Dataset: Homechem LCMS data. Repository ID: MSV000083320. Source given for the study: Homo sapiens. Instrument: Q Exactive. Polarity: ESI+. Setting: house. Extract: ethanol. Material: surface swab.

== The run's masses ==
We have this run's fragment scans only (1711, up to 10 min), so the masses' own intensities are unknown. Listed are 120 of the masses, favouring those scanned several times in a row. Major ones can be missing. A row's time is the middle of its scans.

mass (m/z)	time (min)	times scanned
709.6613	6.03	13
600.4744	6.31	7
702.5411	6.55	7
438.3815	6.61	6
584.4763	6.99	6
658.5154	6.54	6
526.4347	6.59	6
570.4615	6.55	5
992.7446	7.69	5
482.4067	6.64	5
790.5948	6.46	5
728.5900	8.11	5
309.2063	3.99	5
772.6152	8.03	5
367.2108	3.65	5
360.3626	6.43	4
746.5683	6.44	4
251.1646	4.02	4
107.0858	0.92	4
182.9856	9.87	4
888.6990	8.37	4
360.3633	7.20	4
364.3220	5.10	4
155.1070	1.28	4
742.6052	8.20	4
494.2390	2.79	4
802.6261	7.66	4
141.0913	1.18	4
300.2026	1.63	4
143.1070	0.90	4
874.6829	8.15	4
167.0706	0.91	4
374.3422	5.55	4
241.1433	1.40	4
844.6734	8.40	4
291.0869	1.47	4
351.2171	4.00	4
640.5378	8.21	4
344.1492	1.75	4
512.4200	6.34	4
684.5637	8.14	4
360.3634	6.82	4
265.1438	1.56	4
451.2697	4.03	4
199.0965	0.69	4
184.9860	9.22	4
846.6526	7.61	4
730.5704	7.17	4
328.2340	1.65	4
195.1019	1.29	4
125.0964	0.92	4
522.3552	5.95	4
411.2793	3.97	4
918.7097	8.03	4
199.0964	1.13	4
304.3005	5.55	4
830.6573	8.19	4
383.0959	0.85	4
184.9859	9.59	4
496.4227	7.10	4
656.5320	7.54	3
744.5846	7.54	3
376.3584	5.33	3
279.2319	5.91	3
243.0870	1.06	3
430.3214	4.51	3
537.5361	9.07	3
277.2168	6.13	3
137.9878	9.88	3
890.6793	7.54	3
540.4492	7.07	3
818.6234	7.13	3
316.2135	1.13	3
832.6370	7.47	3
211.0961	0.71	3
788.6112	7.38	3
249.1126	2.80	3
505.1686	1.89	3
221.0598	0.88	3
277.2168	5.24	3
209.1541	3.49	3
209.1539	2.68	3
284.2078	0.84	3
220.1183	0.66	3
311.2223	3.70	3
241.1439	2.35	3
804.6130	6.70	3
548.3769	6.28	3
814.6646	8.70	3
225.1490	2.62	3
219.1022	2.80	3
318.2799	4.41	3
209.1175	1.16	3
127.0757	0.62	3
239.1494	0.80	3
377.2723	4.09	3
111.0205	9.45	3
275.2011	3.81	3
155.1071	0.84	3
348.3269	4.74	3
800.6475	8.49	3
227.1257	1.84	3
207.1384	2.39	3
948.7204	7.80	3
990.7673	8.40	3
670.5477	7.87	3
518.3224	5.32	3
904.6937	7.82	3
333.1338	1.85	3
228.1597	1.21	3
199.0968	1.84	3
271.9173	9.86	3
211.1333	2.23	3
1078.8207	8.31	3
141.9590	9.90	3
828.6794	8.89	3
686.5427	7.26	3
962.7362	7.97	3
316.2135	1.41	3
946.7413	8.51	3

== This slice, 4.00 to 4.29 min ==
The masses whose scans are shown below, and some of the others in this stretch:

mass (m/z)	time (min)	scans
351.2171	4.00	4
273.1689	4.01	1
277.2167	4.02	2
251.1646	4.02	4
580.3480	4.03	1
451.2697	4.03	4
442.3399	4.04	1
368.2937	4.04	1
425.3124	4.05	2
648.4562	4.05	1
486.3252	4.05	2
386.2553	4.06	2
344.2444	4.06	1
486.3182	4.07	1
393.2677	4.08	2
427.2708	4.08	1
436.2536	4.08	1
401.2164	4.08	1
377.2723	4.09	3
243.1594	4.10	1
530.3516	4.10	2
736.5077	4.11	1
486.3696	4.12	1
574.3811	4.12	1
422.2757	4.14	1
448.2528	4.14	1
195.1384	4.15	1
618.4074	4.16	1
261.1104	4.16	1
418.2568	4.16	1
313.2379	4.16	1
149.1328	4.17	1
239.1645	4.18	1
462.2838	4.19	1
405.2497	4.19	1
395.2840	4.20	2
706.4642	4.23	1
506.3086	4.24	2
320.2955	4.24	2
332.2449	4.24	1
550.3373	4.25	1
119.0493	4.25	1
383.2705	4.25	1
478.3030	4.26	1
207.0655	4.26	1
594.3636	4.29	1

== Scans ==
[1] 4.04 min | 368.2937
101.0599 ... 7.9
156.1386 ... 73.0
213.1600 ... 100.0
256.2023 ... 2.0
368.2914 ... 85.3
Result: Ion formula probably C20H38N3O3+.
Annotated peaks:
m/z 368.2914 C20H38N3O3+ precursor
m/z 213.1600 C11H21N2O2+
m/z 156.1386 C9H18NO+
m/z 101.0599 C5H9O2+

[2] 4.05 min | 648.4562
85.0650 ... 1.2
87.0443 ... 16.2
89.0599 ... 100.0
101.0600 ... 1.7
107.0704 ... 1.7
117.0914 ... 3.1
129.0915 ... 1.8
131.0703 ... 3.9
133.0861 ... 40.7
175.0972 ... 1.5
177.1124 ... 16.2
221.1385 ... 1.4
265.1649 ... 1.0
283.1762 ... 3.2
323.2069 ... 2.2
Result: C30H66NO13+; most likely C30H62O13 as [M+NH4]+. No structure assigned. Likely class: Organooxygen compounds.
Annotated peaks:
m/z 177.1124 C8H17O4+
m/z 133.0861 C6H13O3+
m/z 89.0599 C4H9O2+
m/z 87.0443 C4H7O2+
Structure candidates for C30H62O13 [M+NH4]+, most likely first:
0.10 CC(CO)OCC(C)OCC(C)OCC(C)OCC(C)OCC(C)OCCOCCOCCOCCOCCOCCO (in silico)
0.03 CCCCCCOCCOCCOCCOCCOCCOCCOCCOCCOCCOCCOCCOCCO
0.87 something else

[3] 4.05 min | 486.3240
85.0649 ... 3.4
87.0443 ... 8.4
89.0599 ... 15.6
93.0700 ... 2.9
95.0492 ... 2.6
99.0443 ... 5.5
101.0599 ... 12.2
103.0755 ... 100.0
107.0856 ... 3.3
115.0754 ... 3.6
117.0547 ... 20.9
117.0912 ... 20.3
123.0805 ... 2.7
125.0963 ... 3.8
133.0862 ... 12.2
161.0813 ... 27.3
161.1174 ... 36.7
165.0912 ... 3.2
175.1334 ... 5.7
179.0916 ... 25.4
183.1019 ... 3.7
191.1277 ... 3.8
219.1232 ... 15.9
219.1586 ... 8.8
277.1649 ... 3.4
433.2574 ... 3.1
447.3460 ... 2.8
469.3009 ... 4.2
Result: Fragments with one fitting formula: 161.1174 C8H17O3+, 161.0813 C7H13O4+, 133.0862 C6H13O3+, 117.0912 C6H13O2+, 117.0547 C5H9O3+, 103.0755 C5H11O2+, 101.0599 C5H9O2+, 99.0443 C5H7O2+, 89.0599 C4H9O2+, 87.0443 C4H7O2+. Possible markers: 89.0599 (polyethylene glycol unit).

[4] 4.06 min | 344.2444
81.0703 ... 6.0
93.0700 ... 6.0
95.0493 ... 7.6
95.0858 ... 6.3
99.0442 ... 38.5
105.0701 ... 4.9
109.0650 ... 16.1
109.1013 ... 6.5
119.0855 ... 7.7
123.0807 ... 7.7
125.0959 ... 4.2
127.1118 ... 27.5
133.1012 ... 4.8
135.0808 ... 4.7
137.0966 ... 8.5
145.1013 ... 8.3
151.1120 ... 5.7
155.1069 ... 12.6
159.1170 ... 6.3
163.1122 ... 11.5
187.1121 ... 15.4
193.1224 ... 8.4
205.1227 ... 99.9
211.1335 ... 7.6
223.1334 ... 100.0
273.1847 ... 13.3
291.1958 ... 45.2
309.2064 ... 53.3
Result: Ion formula probably C18H34NO5+.
Annotated peaks:
m/z 309.2064 C18H29O4+ loss of H2O + NH3
m/z 291.1958 C18H27O3+ loss of 2 H2O + NH3
m/z 273.1847 C18H25O2+
m/z 211.1335 C12H19O3+
m/z 187.1121 C13H15O+
m/z 163.1122 C11H15O+
m/z 159.1170 C12H15+
m/z 155.1069 C9H15O2+
m/z 151.1120 C10H15O+
m/z 145.1013 C11H13+
m/z 137.0966 C9H13O+
m/z 135.0808 C9H11O+
m/z 133.1012 C10H13+
m/z 127.1118 C8H15O+
m/z 125.0959 C8H13O+
m/z 123.0807 C8H11O+
m/z 119.0855 C9H11+
m/z 109.1013 C8H13+
m/z 109.0650 C7H9O+
m/z 105.0701 C8H9+
m/z 99.0442 C5H7O2+
m/z 95.0858 C7H11+
m/z 95.0493 C6H7O+
m/z 93.0700 C7H9+
m/z 81.0703 C6H9+

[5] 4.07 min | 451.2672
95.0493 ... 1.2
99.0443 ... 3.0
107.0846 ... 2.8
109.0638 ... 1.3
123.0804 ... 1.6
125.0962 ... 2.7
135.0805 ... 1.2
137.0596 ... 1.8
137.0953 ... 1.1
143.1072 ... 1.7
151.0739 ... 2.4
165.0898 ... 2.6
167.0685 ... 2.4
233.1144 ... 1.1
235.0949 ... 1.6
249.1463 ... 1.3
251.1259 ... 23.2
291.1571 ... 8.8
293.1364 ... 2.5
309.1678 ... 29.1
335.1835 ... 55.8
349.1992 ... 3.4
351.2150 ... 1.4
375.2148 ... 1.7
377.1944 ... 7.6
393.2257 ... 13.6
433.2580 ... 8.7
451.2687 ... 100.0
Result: Ranked ion formulas (unconfirmed): C23H40NaO7+, score 0.55. If right, neutral C23H40O7, [M+Na]+. Under C23H40NaO7+: fragment formulas: 433.2580 C23H38NaO6+, 393.2257 C20H34NaO6+, 377.1944 C19H30NaO6+, 349.1992 C18H30NaO5+, 335.1835 C17H28NaO5+, 309.1678 C15H26NaO5+, 293.1364 C14H22NaO5+, 291.1571 C15H24NaO4+, 251.1259 C12H20NaO4+, 167.0685 C7H12NaO3+, 165.0898 C8H14NaO2+, 151.0739 C7H12NaO2+, 125.0962 C8H13O+, 99.0443 C5H7O2+.

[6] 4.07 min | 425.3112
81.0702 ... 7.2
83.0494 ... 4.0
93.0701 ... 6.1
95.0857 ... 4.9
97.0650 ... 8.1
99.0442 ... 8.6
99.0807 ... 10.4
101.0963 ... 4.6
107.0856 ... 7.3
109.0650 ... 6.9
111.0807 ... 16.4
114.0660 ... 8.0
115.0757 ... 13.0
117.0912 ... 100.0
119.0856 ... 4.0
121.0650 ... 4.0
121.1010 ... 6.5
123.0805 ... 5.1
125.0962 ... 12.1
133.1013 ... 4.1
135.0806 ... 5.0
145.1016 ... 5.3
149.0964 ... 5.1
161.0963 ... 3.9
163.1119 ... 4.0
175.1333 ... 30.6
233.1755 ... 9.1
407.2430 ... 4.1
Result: [M+H]+ of C21H44O8; probably PPG (7), CC(O)COC(C)COC(C)COC(C)COC(C)COC(C)COC(C)CO or a near isomer. Likely class: Organooxygen compounds.
Annotated peaks:
m/z 233.1755 C12H25O4+
m/z 175.1333 C9H19O3+
m/z 163.1119 C11H15O+
m/z 149.0964 C10H13O+
m/z 145.1016 C11H13+
m/z 135.0806 C9H11O+
m/z 133.1013 C10H13+
m/z 125.0962 C8H13O+
m/z 123.0805 C8H11O+
m/z 121.1010 C9H13+
m/z 119.0856 C9H11+
m/z 117.0912 C6H13O2+
m/z 115.0757 C6H11O2+
m/z 111.0807 C7H11O+
m/z 109.0650 C7H9O+
m/z 107.0856 C8H11+
m/z 101.0963 C6H13O+
m/z 99.0807 C6H11O+
m/z 99.0442 C5H7O2+
m/z 97.0650 C6H9O+
m/z 95.0857 C7H11+
m/z 93.0701 C7H9+
m/z 81.0702 C6H9+
Structure candidates for C21H44O8 [M+H]+, most likely first:
0.29 PPG (7), CC(O)COC(C)COC(C)COC(C)COC(C)COC(C)COC(C)CO
0.05 CC(O)COCC(C)OCC(C)OCC(C)OCC(C)OCC(C)OCC(C)O
0.04 OCCCOCCCOCCCOCCCOCCCOCCCOCCCO
0.62 something else

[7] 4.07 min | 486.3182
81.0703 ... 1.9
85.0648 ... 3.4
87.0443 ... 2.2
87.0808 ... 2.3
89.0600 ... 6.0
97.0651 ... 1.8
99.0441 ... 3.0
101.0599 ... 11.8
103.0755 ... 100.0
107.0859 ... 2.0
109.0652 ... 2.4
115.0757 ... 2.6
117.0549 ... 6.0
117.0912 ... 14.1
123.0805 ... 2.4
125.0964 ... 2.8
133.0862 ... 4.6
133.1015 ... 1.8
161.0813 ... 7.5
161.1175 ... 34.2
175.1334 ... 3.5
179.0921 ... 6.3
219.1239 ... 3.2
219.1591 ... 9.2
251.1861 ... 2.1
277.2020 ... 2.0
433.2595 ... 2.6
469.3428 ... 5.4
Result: Ion formula probably C24H44N3O7+. The call may need more than this one scan.
Annotated peaks:
m/z 219.1591 C11H23O4+
m/z 179.0921 C7H15O5+
m/z 161.1175 C8H17O3+
m/z 161.0813 C7H13O4+
m/z 117.0912 C6H13O2+
m/z 117.0549 C5H9O3+
m/z 103.0755 C5H11O2+
m/z 101.0599 C5H9O2+

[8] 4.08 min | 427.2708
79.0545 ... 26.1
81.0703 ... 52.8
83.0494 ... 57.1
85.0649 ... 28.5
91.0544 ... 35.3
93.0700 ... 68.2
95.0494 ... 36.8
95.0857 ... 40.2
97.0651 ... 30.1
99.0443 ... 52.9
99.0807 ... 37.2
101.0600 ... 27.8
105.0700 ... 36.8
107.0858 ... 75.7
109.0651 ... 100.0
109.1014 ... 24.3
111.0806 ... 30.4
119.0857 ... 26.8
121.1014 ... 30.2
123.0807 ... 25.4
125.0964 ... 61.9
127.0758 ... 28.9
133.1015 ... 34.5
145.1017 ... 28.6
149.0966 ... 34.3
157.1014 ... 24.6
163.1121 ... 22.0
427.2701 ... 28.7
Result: Ranked ion formulas (unconfirmed): C23H39O7+, score 0.54. Under C23H39O7+: peaks explained: 163.1121 C11H15O+, 157.1014 C12H13+, 149.0966 C10H13O+, 145.1017 C11H13+, 133.1015 C10H13+, 127.0758 C7H11O2+, 125.0964 C8H13O+, 123.0807 C8H11O+, 121.1014 C9H13+, 119.0857 C9H11+, 111.0806 C7H11O+, 109.1014 C8H13+, 109.0651 C7H9O+, 107.0858 C8H11+, 105.0700 C8H9+, 101.0600 C5H9O2+, 99.0807 C6H11O+, 99.0443 C5H7O2+, 97.0651 C6H9O+, 95.0857 C7H11+, 95.0494 C6H7O+, 93.0700 C7H9+, 91.0544 C7H7+, 85.0649 C5H9O+, 83.0494 C5H7O+, 81.0703 C6H9+, 79.0545 C6H7+. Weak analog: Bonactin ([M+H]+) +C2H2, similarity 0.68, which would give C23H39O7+.

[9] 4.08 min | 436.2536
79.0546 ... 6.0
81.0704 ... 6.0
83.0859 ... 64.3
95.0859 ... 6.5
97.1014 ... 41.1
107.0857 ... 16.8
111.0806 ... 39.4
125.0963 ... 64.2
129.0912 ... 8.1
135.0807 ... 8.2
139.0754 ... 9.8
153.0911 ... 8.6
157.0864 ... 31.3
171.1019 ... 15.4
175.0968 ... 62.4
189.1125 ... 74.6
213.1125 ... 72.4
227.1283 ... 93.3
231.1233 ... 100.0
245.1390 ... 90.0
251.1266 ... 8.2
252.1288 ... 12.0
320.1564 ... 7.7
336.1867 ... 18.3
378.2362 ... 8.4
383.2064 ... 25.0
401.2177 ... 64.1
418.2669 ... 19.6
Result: Ion formula probably C20H38NO9+.
Annotated peaks:
m/z 401.2177 C20H33O8+ loss of H2O + NH3
m/z 383.2064 C20H31O7+ loss of 2 H2O + NH3
m/z 245.1390 C12H21O5+
m/z 231.1233 C11H19O5+
m/z 227.1283 C12H19O4+
m/z 213.1125 C11H17O4+
m/z 189.1125 C9H17O4+
m/z 175.0968 C8H15O4+
m/z 171.1019 C9H15O3+
m/z 157.0864 C8H13O3+
m/z 153.0911 C9H13O2+
m/z 139.0754 C8H11O2+
m/z 135.0807 C9H11O+
m/z 129.0912 C7H13O2+
m/z 125.0963 C8H13O+
m/z 111.0806 C7H11O+
m/z 107.0857 C8H11+
m/z 97.1014 C7H13+
m/z 95.0859 C7H11+
m/z 83.0859 C6H11+
m/z 81.0704 C6H9+
m/z 79.0546 C6H7+

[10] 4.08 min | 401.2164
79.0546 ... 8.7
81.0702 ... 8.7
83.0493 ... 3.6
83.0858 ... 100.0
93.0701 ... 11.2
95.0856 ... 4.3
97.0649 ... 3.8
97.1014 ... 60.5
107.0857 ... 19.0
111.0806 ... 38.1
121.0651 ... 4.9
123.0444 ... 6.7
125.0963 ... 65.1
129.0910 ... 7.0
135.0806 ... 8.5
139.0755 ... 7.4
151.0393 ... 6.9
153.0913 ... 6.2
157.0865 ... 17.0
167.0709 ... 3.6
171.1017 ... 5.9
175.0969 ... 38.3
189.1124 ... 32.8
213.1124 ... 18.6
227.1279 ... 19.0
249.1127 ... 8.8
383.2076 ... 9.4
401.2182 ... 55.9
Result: Ion formula probably C20H33O8+.
Annotated peaks:
m/z 401.2182 C20H33O8+ precursor
m/z 383.2076 C20H31O7+ loss of H2O
m/z 227.1279 C12H19O4+
m/z 213.1124 C11H17O4+
m/z 189.1124 C9H17O4+
m/z 175.0969 C8H15O4+
m/z 171.1017 C9H15O3+
m/z 157.0865 C8H13O3+
m/z 153.0913 C9H13O2+
m/z 151.0393 C8H7O3+
m/z 139.0755 C8H11O2+
m/z 135.0806 C9H11O+
m/z 129.0910 C7H13O2+
m/z 125.0963 C8H13O+
m/z 123.0444 C7H7O2+
m/z 121.0651 C8H9O+
m/z 111.0806 C7H11O+
m/z 107.0857 C8H11+
m/z 97.1014 C7H13+
m/z 95.0856 C7H11+
m/z 93.0701 C7H9+
m/z 83.0858 C6H11+
m/z 81.0702 C6H9+
m/z 79.0546 C6H7+

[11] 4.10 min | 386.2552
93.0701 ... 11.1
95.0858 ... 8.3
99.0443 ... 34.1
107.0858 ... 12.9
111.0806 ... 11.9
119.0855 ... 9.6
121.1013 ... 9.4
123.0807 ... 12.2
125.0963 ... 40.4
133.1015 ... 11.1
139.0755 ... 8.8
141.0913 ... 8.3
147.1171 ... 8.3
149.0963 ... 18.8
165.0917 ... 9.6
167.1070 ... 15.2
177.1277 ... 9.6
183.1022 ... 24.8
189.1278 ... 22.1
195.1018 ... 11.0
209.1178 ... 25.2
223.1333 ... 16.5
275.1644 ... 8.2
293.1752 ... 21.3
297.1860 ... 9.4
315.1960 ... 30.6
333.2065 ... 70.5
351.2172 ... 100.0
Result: Ion formula probably C20H36NO6+.
Annotated peaks:
m/z 351.2172 C20H31O5+ loss of H2O + NH3
m/z 333.2065 C20H29O4+ loss of 2 H2O + NH3
m/z 315.1960 C20H27O3+
m/z 297.1860 C20H25O2+
m/z 293.1752 C17H25O4+
m/z 275.1644 C17H23O3+
m/z 223.1333 C13H19O3+
m/z 209.1178 C12H17O3+
m/z 195.1018 C11H15O3+
m/z 189.1278 C13H17O+
m/z 183.1022 C10H15O3+
m/z 177.1277 C12H17O+
m/z 167.1070 C10H15O2+
m/z 165.0917 C10H13O2+
m/z 149.0963 C10H13O+
m/z 147.1171 C11H15+
m/z 141.0913 C8H13O2+
m/z 139.0755 C8H11O2+
m/z 133.1015 C10H13+
m/z 125.0963 C8H13O+
m/z 123.0807 C8H11O+
m/z 121.1013 C9H13+
m/z 119.0855 C9H11+
m/z 111.0806 C7H11O+
m/z 107.0858 C8H11+
m/z 99.0443 C5H7O2+
m/z 95.0858 C7H11+
m/z 93.0701 C7H9+

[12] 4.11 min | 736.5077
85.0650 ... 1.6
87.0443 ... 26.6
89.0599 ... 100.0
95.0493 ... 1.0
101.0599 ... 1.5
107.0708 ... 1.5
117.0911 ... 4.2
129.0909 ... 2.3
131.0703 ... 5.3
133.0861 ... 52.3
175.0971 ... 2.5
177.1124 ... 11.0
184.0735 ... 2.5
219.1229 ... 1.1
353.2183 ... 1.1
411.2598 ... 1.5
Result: Fragments with one fitting formula: 133.0861 C6H13O3+, 131.0703 C6H11O3+, 89.0599 C4H9O2+, 87.0443 C4H7O2+. Possible markers: 133.0861 (polyethylene glycol unit), 89.0599 (polyethylene glycol unit).

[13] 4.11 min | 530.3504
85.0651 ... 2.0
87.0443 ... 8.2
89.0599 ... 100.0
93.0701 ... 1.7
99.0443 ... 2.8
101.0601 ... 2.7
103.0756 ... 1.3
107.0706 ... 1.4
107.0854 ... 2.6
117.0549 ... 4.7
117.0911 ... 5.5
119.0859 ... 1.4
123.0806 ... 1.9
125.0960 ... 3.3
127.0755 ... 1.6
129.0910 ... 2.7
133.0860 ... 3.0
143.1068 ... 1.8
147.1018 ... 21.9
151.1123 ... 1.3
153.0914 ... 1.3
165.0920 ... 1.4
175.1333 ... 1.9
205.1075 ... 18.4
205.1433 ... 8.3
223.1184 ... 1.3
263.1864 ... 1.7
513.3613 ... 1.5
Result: Fragments with one fitting formula: 147.1018 C7H15O3+, 117.0911 C6H13O2+, 89.0599 C4H9O2+, 87.0443 C4H7O2+. Possible markers: 89.0599 (polyethylene glycol unit). Ranked ion formulas (unconfirmed): C31H48NO6+, score 0.35.

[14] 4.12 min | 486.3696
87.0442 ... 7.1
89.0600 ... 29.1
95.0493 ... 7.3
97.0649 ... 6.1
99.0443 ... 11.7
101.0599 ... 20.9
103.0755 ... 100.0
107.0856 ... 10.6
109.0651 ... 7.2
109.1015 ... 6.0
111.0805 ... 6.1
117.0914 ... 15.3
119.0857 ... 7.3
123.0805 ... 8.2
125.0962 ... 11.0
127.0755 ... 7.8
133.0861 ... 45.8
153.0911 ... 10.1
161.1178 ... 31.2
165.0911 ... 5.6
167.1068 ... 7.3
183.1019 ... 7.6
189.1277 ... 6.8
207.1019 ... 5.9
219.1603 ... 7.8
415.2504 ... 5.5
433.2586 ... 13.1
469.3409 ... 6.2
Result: Fragments with one fitting formula: 161.1178 C8H17O3+, 133.0861 C6H13O3+, 127.0755 C7H11O2+, 125.0962 C8H13O+, 123.0805 C8H11O+, 119.0857 C9H11+, 117.0914 C6H13O2+, 111.0805 C7H11O+, 109.1015 C8H13+, 109.0651 C7H9O+, 107.0856 C8H11+, 103.0755 C5H11O2+, 101.0599 C5H9O2+, 99.0443 C5H7O2+, 97.0649 C6H9O+, 95.0493 C6H7O+, 89.0600 C4H9O2+, 87.0442 C4H7O2+. Possible markers: 133.0861 (polyethylene glycol unit), 89.0600 (polyethylene glycol unit).

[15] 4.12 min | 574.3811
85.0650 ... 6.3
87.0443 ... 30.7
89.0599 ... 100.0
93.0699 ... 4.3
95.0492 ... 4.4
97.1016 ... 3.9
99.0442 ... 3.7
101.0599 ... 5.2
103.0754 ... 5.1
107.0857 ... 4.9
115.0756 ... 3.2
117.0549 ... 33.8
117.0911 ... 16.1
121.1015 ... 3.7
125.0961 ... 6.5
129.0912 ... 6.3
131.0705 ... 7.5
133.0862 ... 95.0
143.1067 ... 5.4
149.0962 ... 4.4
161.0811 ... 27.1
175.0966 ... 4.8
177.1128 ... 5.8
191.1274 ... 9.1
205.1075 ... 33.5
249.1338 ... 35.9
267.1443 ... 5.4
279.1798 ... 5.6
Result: C26H56NO12+; most likely C26H52O12 as [M+NH4]+. No structure assigned.
Annotated peaks:
m/z 279.1798 C13H27O6+
m/z 267.1443 C11H23O7+
m/z 249.1338 C11H21O6+
m/z 205.1075 C9H17O5+
m/z 191.1274 C9H19O4+
m/z 177.1128 C8H17O4+
m/z 175.0966 C8H15O4+
m/z 161.0811 C7H13O4+
m/z 149.0962 C10H13O+
m/z 143.1067 C8H15O2+
m/z 133.0862 C6H13O3+
m/z 131.0705 C6H11O3+
m/z 129.0912 C7H13O2+
m/z 125.0961 C8H13O+
m/z 117.0911 C6H13O2+
m/z 117.0549 C5H9O3+
m/z 107.0857 C8H11+
m/z 103.0754 C5H11O2+
m/z 101.0599 C5H9O2+
m/z 95.0492 C6H7O+
m/z 93.0699 C7H9+
m/z 89.0599 C4H9O2+
m/z 87.0443 C4H7O2+
m/z 85.0650 C5H9O+

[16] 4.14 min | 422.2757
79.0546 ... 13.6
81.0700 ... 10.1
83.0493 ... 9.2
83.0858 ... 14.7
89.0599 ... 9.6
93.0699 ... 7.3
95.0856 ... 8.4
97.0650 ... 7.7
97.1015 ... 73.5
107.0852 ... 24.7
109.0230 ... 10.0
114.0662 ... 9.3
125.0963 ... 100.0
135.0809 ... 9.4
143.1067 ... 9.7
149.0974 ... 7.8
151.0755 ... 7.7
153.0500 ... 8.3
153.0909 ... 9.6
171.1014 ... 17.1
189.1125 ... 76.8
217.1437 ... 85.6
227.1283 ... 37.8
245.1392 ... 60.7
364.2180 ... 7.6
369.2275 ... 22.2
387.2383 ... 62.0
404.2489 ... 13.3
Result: Ion formula probably C20H40NO8+.
Annotated peaks:
m/z 387.2383 C20H35O7+ loss of H2O + NH3
m/z 369.2275 C20H33O6+ loss of 2 H2O + NH3
m/z 245.1392 C12H21O5+
m/z 227.1283 C12H19O4+
m/z 217.1437 C11H21O4+
m/z 189.1125 C9H17O4+
m/z 171.1014 C9H15O3+
m/z 153.0909 C9H13O2+
m/z 151.0755 C9H11O2+
m/z 149.0974 C10H13O+
m/z 143.1067 C8H15O2+
m/z 135.0809 C9H11O+
m/z 125.0963 C8H13O+
m/z 107.0852 C8H11+
m/z 97.1015 C7H13+
m/z 97.0650 C6H9O+
m/z 95.0856 C7H11+
m/z 93.0699 C7H9+
m/z 89.0599 C4H9O2+
m/z 83.0858 C6H11+
m/z 83.0493 C5H7O+
m/z 81.0700 C6H9+
m/z 79.0546 C6H7+

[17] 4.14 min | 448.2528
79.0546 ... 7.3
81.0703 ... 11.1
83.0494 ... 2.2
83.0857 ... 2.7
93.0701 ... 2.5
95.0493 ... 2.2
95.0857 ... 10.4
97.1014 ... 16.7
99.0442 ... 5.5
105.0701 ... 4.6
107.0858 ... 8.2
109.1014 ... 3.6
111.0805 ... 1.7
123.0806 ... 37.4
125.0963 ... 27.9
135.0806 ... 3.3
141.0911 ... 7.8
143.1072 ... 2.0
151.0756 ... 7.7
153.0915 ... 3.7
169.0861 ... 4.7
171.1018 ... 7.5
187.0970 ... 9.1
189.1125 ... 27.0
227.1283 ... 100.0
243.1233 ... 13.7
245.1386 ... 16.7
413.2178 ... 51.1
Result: Ion formula probably C21H38NO9+.
Annotated peaks:
m/z 413.2178 C21H33O8+ loss of H2O + NH3
m/z 245.1386 C12H21O5+
m/z 243.1233 C12H19O5+
m/z 227.1283 C12H19O4+
m/z 189.1125 C9H17O4+
m/z 187.0970 C9H15O4+
m/z 171.1018 C9H15O3+
m/z 169.0861 C9H13O3+
m/z 151.0756 C9H11O2+
m/z 141.0911 C8H13O2+
m/z 125.0963 C8H13O+
m/z 123.0806 C8H11O+
m/z 107.0858 C8H11+
m/z 105.0701 C8H9+
m/z 99.0442 C5H7O2+
m/z 97.1014 C7H13+
m/z 95.0857 C7H11+
m/z 81.0703 C6H9+
m/z 79.0546 C6H7+

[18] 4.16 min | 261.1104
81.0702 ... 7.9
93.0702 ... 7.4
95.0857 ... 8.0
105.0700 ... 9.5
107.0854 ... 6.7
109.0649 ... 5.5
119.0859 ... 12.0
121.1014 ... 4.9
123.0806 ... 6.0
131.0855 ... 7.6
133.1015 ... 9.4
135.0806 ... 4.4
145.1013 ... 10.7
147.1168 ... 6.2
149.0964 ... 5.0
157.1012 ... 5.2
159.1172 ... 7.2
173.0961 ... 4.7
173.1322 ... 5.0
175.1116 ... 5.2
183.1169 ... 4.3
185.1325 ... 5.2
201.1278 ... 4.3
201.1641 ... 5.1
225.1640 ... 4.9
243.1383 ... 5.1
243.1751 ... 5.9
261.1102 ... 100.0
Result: C13H18NaO4+; most likely C13H18O4 as [M+Na]+. No structure assigned.
Annotated peaks:
m/z 261.1102 C13H18NaO4+ precursor
m/z 175.1116 C12H15O+ loss of CH3NaO3
m/z 173.0961 C12H13O+
m/z 159.1172 C12H15+
m/z 157.1012 C12H13+
m/z 149.0964 C10H13O+
m/z 147.1168 C11H15+
m/z 145.1013 C11H13+
m/z 135.0806 C9H11O+
m/z 133.1015 C10H13+
m/z 131.0855 C10H11+
m/z 123.0806 C8H11O+
m/z 121.1014 C9H13+
m/z 119.0859 C9H11+
m/z 109.0649 C7H9O+
m/z 107.0854 C8H11+
m/z 105.0700 C8H9+
m/z 95.0857 C7H11+
m/z 93.0702 C7H9+
m/z 81.0702 C6H9+

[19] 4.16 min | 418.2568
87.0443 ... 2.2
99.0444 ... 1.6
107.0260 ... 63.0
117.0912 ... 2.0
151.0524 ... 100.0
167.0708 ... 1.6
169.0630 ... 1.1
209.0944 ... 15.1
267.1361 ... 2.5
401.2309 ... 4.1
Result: Ranked ion formulas (unconfirmed): C17H41NO8P+, score 0.16.

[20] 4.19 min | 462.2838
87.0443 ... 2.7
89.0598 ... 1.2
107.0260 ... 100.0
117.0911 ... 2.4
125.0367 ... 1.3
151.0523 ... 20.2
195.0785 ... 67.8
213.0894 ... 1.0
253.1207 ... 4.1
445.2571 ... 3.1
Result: Ranked ion formulas (unconfirmed): C19H45NO9P+, score 0.16.

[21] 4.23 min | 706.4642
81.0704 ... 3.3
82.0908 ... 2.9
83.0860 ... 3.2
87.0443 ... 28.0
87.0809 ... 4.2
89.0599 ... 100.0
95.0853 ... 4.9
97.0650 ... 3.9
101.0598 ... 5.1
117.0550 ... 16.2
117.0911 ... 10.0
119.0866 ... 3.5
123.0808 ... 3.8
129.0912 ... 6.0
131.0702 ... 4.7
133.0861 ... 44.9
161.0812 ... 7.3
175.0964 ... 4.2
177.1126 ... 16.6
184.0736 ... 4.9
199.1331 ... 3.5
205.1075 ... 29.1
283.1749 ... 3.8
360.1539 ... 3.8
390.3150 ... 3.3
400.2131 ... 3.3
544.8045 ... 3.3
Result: Fragments with one fitting formula: 161.0812 C7H13O4+, 133.0861 C6H13O3+, 129.0912 C7H13O2+, 117.0911 C6H13O2+, 117.0550 C5H9O3+, 101.0598 C5H9O2+, 89.0599 C4H9O2+, 87.0443 C4H7O2+. Possible markers: 133.0861 (polyethylene glycol unit), 89.0599 (polyethylene glycol unit). Ranked ion formulas (unconfirmed): C38H64N3O9+, score 0.31.

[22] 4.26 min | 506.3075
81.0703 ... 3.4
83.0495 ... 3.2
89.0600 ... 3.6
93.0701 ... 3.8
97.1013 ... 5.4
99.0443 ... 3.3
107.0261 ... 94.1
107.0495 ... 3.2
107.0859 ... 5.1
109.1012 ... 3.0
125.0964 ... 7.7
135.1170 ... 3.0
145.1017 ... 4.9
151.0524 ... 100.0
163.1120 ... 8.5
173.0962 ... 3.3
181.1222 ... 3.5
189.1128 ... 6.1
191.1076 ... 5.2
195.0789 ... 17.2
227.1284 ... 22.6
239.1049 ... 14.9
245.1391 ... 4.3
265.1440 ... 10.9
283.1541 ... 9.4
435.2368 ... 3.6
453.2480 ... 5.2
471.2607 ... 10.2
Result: Fragments with one fitting formula: 163.1120 C11H15O+, 125.0964 C8H13O+, 107.0859 C8H11+, 97.1013 C7H13+. Ranked ion formulas (unconfirmed): C25H49NO5PS+, score 0.14.

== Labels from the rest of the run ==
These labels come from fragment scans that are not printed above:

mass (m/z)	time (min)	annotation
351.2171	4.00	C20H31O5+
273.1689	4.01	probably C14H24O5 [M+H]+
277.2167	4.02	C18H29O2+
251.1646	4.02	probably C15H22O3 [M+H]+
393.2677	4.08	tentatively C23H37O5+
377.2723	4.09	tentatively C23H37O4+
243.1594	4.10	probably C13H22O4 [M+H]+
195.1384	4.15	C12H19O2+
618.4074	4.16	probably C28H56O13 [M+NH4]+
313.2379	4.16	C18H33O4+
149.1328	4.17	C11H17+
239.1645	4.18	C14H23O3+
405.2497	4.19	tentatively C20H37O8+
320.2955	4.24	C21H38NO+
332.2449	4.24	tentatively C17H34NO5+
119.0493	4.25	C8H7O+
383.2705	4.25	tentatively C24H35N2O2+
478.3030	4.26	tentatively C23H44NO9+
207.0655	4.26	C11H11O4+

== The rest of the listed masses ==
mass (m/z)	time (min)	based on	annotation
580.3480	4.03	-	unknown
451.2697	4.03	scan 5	unknown
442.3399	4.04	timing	probably [M+NH4]+ of the molecule that gives 425.3124 (likely PPG (7) or an isomer), usually a lab contaminant
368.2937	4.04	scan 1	tentatively C20H38N3O3+
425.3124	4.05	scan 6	likely PPG (7) or an isomer, C21H44O8 [M+H]+, usually a lab contaminant
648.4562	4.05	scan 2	probably C30H62O13 [M+NH4]+
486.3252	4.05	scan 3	unknown
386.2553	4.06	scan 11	tentatively C20H36NO6+
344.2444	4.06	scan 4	tentatively C18H34NO5+
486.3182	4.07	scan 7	tentatively C24H44N3O7+
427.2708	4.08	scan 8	unknown
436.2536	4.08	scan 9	tentatively C20H38NO9+
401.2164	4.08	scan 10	tentatively C20H33O8+
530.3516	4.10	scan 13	unknown
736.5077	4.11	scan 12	unknown
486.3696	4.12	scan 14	unknown
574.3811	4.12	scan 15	probably C26H52O12 [M+NH4]+
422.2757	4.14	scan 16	tentatively C20H40NO8+
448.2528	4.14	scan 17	tentatively C21H38NO9+
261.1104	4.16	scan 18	probably C13H18O4 [M+Na]+
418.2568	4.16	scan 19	unknown
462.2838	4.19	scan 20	unknown
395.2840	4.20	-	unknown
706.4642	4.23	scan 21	unknown
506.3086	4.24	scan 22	unknown
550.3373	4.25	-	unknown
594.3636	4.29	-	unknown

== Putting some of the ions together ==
- At 4.05 min, 2 masses probably come from one molecule, likely PPG (7) or an isomer (C21H44O8), usually a lab contaminant: 425.3124 [M+H]+ and 442.3399 [M+NH4]+.